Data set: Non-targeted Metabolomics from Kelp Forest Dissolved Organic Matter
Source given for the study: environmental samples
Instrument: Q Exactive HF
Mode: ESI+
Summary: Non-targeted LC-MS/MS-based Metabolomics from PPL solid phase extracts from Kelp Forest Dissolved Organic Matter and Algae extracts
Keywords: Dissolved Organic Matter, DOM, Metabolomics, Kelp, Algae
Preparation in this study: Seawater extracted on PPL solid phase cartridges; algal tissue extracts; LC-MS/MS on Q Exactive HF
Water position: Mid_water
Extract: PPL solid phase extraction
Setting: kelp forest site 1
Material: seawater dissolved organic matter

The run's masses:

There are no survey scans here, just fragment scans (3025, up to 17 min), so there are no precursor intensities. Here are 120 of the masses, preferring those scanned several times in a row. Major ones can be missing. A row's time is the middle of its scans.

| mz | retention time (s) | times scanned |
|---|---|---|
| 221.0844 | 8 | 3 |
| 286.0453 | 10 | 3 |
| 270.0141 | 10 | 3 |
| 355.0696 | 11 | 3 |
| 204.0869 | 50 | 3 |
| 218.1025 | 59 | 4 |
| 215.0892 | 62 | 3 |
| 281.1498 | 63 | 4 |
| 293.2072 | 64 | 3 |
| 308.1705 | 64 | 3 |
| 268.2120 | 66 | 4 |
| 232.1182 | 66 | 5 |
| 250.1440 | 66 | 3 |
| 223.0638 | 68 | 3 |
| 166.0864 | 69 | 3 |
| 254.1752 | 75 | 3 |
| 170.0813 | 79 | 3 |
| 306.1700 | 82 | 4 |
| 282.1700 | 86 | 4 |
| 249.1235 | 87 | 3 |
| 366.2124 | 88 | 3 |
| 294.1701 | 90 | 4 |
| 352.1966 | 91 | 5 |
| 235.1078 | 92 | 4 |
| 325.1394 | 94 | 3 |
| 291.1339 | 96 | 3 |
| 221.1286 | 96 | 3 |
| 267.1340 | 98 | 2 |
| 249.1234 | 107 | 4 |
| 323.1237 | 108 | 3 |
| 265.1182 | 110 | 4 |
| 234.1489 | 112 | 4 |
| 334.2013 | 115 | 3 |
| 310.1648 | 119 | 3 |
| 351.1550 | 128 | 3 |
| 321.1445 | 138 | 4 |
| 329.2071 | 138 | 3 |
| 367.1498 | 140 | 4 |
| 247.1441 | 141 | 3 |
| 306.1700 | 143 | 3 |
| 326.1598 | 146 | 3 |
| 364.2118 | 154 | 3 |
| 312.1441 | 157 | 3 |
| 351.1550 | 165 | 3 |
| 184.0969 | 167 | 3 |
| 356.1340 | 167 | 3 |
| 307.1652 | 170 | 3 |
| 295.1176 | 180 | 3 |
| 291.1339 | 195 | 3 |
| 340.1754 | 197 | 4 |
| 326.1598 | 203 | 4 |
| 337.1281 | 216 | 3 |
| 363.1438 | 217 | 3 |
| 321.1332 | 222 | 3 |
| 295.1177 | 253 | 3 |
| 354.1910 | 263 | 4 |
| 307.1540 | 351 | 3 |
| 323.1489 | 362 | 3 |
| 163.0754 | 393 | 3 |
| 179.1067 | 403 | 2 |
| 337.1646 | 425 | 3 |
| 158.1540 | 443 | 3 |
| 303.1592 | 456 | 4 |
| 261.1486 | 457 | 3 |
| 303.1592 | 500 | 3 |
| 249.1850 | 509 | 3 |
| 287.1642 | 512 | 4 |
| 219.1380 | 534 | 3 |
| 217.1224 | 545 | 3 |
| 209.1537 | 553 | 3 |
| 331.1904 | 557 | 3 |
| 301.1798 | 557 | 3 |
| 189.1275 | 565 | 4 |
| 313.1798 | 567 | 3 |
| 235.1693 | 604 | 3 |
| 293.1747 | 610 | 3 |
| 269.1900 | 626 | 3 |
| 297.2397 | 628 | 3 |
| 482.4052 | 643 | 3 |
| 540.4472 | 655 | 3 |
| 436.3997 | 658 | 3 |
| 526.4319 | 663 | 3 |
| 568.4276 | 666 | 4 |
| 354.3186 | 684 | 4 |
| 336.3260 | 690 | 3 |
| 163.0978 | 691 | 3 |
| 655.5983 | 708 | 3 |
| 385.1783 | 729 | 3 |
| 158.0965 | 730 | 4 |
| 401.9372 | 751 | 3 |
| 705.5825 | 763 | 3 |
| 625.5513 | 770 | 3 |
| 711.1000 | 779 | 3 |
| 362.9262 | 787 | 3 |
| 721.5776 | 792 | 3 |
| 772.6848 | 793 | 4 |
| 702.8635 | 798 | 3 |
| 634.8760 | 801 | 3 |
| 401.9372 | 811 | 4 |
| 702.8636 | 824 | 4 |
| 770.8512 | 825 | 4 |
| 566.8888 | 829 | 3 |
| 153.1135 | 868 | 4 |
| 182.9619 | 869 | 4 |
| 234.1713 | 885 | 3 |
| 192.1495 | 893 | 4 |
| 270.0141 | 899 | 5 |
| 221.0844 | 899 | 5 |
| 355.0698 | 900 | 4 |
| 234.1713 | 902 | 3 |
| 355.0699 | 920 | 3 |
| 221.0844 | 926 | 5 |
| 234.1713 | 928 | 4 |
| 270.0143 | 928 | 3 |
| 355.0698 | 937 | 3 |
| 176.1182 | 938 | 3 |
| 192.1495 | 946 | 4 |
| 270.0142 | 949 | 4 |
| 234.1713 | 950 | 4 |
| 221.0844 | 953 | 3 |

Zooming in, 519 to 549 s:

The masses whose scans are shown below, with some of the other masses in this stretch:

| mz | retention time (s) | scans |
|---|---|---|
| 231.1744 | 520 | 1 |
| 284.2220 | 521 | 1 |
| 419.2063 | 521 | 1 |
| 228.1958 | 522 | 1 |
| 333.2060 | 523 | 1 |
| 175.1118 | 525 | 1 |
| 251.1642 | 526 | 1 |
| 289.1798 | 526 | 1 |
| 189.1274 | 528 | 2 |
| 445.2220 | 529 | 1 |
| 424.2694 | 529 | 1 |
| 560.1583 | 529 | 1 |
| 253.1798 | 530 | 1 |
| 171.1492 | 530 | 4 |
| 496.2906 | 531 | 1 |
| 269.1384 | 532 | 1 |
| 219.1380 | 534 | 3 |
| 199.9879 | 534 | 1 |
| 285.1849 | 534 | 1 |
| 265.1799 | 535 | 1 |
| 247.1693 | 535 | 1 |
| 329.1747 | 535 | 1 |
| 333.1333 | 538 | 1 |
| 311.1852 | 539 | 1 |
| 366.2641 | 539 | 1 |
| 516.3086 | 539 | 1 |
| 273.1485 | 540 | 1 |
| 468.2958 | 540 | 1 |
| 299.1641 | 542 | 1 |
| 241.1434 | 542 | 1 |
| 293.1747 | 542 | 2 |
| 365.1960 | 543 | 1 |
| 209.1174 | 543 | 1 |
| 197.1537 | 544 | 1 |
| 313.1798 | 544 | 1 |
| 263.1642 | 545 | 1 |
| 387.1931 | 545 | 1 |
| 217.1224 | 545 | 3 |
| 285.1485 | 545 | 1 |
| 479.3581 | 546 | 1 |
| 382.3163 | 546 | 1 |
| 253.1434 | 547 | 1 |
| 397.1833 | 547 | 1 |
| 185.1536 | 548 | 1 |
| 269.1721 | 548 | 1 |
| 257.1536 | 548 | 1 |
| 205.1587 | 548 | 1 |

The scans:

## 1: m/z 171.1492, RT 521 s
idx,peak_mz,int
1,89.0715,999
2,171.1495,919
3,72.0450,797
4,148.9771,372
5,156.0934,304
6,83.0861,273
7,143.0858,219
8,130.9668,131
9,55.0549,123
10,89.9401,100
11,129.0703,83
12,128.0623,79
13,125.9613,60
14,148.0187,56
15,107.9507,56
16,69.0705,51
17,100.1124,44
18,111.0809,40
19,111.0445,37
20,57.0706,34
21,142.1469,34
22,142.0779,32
[M+H]+ of C9H18N2O; best candidate, uncertain: 3-Cyclohexyl-1,1-dimethylurea, CN(C)C(=O)NC1CCCCC1. Estimated probability 0.54.
Candidates for C9H18N2O [M+H]+, with the chance of each: 3-Cyclohexyl-1,1-dimethylurea, CN(C)C(=O)NC1CCCCC1: 54%; none of these: 46%

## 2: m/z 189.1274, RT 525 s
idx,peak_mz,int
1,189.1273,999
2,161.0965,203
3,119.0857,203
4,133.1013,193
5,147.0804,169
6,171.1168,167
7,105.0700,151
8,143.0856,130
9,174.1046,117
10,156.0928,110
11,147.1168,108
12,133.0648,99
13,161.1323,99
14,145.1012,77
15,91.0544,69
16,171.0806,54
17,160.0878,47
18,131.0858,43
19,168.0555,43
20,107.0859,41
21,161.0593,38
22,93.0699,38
Ion formula C13H17O+; adduct and structure open. Estimated probability 1.00.

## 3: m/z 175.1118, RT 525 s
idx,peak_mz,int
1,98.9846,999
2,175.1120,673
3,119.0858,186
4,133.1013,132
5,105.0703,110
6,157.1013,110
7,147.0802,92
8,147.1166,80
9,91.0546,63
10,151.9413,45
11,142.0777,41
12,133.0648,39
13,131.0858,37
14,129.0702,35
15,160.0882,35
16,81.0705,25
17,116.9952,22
Mass differences fit H2O to 157.1013, C2H2O to 133.1013. Ion formula C12H15O+; adduct and structure open.

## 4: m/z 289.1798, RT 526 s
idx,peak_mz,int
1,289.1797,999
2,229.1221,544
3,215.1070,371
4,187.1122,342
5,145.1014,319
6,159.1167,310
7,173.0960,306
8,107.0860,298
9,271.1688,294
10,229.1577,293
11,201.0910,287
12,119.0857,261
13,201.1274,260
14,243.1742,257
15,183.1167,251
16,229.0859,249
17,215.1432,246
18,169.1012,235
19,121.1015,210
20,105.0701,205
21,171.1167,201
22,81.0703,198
Ion formula C18H25O3+; adduct and structure open. Estimated probability 0.99.

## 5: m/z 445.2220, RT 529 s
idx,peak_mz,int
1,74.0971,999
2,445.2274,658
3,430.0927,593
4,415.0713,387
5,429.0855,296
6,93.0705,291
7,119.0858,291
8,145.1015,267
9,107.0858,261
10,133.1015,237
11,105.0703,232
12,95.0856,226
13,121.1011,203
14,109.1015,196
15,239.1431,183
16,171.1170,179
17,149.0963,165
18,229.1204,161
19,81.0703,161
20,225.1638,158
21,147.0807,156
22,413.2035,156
Ion formula probably C25H33O7+. Estimated probability 0.54.

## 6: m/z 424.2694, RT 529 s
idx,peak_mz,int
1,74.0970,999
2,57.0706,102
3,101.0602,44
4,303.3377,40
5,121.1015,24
Ion formula probably C23H38NO6+. Estimated probability 0.56.

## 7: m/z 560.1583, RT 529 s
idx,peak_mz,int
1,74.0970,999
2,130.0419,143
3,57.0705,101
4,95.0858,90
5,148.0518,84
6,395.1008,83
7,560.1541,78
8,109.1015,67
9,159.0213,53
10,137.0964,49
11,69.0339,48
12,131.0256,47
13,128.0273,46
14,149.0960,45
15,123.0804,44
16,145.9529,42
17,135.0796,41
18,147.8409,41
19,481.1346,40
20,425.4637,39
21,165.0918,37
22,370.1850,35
Fragments with one fitting formula: 109.1015 C8H13+, 95.0858 C7H11+, 74.0970 C4H12N+, 57.0705 C4H9+.

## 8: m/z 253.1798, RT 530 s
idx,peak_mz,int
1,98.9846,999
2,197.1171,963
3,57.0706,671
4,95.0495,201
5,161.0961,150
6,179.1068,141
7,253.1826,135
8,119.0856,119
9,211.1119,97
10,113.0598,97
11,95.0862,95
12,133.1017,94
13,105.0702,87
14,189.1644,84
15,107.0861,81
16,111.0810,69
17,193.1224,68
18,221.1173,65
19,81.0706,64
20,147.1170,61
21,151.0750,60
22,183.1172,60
Mass differences fit C4H8 to 197.1171. Likely formula C15H24O3 ([M+H]+, ion C15H25O3+). Estimated probability 0.94.

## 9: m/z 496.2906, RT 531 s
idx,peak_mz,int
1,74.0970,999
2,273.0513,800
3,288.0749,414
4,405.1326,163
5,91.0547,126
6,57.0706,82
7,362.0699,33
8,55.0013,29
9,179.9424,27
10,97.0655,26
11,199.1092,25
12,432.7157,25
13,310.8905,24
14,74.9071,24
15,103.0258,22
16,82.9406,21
Fragments with one fitting formula: 91.0547 C7H7+, 74.0970 C4H12N+.

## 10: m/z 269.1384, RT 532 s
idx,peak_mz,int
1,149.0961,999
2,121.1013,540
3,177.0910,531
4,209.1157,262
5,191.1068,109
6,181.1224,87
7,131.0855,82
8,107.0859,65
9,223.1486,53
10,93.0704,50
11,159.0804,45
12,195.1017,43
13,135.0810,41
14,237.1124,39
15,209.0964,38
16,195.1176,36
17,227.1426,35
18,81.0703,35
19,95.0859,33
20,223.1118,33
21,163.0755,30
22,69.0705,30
Ion formula C14H21O5+; adduct and structure open. Estimated probability 1.00.

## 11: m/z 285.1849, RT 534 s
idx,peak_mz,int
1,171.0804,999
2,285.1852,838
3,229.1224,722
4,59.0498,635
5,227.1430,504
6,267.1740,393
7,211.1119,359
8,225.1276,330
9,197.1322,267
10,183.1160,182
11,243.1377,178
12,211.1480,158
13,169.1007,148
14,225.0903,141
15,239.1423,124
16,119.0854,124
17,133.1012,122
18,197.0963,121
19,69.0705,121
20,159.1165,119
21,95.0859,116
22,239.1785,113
Ion formula C19H25O2+; adduct and structure open. Estimated probability 1.00.

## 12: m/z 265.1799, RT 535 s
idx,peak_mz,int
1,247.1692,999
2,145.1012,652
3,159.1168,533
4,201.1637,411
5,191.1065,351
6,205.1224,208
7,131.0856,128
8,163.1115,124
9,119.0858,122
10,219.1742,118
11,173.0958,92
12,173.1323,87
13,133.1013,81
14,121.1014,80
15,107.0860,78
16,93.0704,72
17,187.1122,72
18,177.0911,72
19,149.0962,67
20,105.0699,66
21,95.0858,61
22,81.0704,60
Likely formula C16H24O3 ([M+H]+, ion C16H25O3+). Estimated probability 0.89.

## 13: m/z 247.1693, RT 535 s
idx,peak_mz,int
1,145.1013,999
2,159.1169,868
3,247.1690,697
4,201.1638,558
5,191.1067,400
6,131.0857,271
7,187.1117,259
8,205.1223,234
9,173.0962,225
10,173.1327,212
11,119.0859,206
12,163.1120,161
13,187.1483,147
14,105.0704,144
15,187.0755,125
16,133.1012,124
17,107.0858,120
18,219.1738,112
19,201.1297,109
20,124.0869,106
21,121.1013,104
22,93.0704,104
Appears at about the same time as scan 12, and the two masses fit one molecule, C16H24O3, as [M+H]+ there and [M+H-H2O]+ here. So this ion is probably C16H23O2+.

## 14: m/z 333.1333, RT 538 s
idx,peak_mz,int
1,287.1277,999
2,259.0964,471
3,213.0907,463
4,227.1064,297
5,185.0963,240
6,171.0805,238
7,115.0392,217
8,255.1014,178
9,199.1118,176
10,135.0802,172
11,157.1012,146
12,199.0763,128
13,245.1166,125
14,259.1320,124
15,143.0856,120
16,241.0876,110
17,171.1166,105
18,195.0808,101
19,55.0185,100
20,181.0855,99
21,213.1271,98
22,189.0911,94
Mass differences fit CH2O2 to 287.1277, C6H10O5 to 171.0805, C6H8O6 to 157.1012. Likely formula C18H20O6 ([M+H]+, ion C18H21O6+). Estimated probability 0.89.

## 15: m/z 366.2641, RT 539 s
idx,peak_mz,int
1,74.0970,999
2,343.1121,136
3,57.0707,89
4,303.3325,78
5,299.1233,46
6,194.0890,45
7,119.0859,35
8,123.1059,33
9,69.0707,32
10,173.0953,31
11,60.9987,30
Ion formula C21H36NO4+; adduct and structure open. Estimated probability 0.99.

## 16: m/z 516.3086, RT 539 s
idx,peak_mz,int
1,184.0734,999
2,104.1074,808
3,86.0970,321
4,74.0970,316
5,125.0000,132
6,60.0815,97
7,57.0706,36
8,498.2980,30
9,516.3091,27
LPC 18:4, C26H46NO7P, [M+H]+; lysophosphatidylcholine by its class-specific fragments. The chain is known only by its carbons and double bonds.

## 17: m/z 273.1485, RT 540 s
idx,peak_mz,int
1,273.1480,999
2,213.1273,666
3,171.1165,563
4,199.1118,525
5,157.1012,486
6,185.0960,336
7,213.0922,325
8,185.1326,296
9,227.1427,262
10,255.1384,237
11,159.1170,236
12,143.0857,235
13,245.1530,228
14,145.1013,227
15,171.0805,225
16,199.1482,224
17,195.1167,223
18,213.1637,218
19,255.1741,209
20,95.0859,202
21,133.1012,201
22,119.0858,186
Ion formula C17H21O3+; adduct and structure open. Estimated probability 0.99.

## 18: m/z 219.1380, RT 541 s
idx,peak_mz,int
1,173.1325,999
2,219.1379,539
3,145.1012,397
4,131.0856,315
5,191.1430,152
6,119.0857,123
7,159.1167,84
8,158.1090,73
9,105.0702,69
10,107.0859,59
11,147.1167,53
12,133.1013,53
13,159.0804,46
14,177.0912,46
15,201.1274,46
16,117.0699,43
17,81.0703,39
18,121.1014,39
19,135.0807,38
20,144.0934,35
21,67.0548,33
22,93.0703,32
Ion formula C14H19O2+; adduct and structure open. Estimated probability 1.00.

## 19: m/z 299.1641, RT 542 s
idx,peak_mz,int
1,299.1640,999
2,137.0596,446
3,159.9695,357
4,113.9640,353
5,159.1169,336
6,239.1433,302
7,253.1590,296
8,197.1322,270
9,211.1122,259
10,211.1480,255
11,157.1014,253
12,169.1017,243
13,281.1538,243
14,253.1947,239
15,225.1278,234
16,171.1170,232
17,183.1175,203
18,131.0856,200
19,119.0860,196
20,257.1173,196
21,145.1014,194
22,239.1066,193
Ion formula C19H23O3+; adduct and structure open. Estimated probability 0.95.

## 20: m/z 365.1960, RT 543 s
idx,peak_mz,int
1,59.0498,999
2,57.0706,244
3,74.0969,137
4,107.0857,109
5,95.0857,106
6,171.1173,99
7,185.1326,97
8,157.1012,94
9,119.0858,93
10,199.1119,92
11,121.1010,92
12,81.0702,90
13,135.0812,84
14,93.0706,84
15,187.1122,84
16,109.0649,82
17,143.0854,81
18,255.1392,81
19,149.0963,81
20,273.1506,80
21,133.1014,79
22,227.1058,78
Likely formula C20H28O6 ([M+H]+, ion C20H29O6+). Estimated probability 0.86.

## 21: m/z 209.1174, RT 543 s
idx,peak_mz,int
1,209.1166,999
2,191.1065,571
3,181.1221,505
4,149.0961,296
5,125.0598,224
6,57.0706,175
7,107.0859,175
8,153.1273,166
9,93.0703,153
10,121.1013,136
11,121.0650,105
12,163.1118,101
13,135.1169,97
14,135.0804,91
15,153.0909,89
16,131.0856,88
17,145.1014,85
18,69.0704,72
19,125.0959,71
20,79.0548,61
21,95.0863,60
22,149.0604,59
Ion formula C12H17O3+; adduct and structure open. Estimated probability 0.99.

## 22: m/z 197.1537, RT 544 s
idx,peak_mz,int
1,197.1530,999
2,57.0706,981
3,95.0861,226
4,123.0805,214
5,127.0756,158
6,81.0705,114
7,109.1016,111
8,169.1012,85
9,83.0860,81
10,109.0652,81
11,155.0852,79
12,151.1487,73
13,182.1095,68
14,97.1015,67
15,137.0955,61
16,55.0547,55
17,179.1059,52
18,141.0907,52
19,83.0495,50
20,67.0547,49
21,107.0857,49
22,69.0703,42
Likely formula C12H20O2 ([M+H]+, ion C12H21O2+). Estimated probability 0.94.

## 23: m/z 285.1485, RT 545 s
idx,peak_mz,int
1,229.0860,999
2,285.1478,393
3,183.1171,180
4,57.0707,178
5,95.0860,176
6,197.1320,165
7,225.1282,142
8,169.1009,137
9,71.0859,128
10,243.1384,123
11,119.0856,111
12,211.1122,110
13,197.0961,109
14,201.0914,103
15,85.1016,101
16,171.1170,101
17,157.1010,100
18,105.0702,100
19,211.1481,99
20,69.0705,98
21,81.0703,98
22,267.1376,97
Ion formula C18H21O3+; adduct and structure open. Estimated probability 1.00.

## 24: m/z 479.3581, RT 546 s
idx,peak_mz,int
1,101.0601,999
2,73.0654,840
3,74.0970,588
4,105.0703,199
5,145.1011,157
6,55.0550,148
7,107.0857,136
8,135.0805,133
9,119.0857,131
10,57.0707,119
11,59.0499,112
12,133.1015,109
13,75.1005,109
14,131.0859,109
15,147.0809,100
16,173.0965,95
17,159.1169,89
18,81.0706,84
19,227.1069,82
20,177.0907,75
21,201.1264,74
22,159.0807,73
Ion formula probably C25H51O8+. The call may need more than this one scan. Estimated probability 0.67.

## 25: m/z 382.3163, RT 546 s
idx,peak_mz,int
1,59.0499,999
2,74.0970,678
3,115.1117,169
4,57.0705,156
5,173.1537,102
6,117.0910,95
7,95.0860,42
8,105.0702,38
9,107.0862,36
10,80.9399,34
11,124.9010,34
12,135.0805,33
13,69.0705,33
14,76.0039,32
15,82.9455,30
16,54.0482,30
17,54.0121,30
Ion formula C19H44NO6+; adduct and structure open. Estimated probability 0.99.

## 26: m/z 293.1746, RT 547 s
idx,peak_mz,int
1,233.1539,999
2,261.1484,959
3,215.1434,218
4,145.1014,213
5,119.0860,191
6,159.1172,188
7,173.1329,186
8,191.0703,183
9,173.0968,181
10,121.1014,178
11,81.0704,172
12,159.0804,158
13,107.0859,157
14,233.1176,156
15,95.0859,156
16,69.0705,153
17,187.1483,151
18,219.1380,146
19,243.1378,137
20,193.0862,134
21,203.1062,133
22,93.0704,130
Ion formula C17H25O4+; adduct and structure open. Estimated probability 1.00.

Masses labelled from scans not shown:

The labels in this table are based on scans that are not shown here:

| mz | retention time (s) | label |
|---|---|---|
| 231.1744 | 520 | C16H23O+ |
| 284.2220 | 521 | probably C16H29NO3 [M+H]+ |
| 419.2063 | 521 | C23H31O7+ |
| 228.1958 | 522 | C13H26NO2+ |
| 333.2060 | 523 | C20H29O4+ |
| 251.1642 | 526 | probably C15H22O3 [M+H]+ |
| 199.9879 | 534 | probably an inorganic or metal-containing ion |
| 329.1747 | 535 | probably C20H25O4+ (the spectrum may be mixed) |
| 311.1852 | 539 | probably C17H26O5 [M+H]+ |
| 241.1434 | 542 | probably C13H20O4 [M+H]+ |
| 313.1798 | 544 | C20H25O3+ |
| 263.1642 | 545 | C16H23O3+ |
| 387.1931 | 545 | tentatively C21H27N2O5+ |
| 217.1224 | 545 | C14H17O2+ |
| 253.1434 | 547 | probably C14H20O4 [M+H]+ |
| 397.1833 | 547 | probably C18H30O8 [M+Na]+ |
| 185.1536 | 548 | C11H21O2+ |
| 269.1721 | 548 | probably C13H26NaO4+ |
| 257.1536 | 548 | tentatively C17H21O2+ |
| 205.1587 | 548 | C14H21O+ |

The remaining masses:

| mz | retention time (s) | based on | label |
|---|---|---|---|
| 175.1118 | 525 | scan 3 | probably C12H15O+ |
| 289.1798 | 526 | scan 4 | C18H25O3+ |
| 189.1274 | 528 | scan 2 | C13H17O+ |
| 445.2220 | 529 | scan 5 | tentatively C25H33O7+ |
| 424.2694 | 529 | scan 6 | tentatively C23H38NO6+ |
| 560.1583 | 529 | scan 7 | unlabelled |
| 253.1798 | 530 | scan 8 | probably C15H24O3 [M+H]+ |
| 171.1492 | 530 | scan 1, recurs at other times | tentatively 3-Cyclohexyl-1,1-dimethylurea, C9H18N2O [M+H]+ (perhaps background, or a peak's tail) |
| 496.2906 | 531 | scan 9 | unlabelled |
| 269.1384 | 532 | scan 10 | C14H21O5+ |
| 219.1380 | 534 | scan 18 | C14H19O2+ |
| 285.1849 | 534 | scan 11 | C19H25O2+ |
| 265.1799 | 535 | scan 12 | probably C16H24O3 [M+H]+ |
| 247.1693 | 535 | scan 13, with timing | probably [M+H-H2O]+ of the molecule that gives 265.1799 (C16H24O3) |
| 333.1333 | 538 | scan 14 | probably C18H20O6 [M+H]+ |
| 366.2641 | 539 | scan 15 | C21H36NO4+ |
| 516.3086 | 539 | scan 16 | LPC 18:4, C26H46NO7P [M+H]+ |
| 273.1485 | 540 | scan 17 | C17H21O3+ |
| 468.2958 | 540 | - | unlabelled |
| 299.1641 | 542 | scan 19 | C19H23O3+ |
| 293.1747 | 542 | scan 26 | C17H25O4+ |
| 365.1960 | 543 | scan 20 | probably C20H28O6 [M+H]+ |
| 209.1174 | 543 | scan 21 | C12H17O3+ |
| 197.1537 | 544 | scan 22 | probably C12H20O2 [M+H]+ |
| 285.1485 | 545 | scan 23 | C18H21O3+ |
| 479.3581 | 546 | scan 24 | tentatively C25H51O8+ |
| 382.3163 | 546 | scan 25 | C19H44NO6+ |

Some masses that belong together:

- At 535 s, 2 masses probably come from one molecule, C16H24O3: 265.1799 [M+H]+ and 247.1693 [M+H-H2O]+.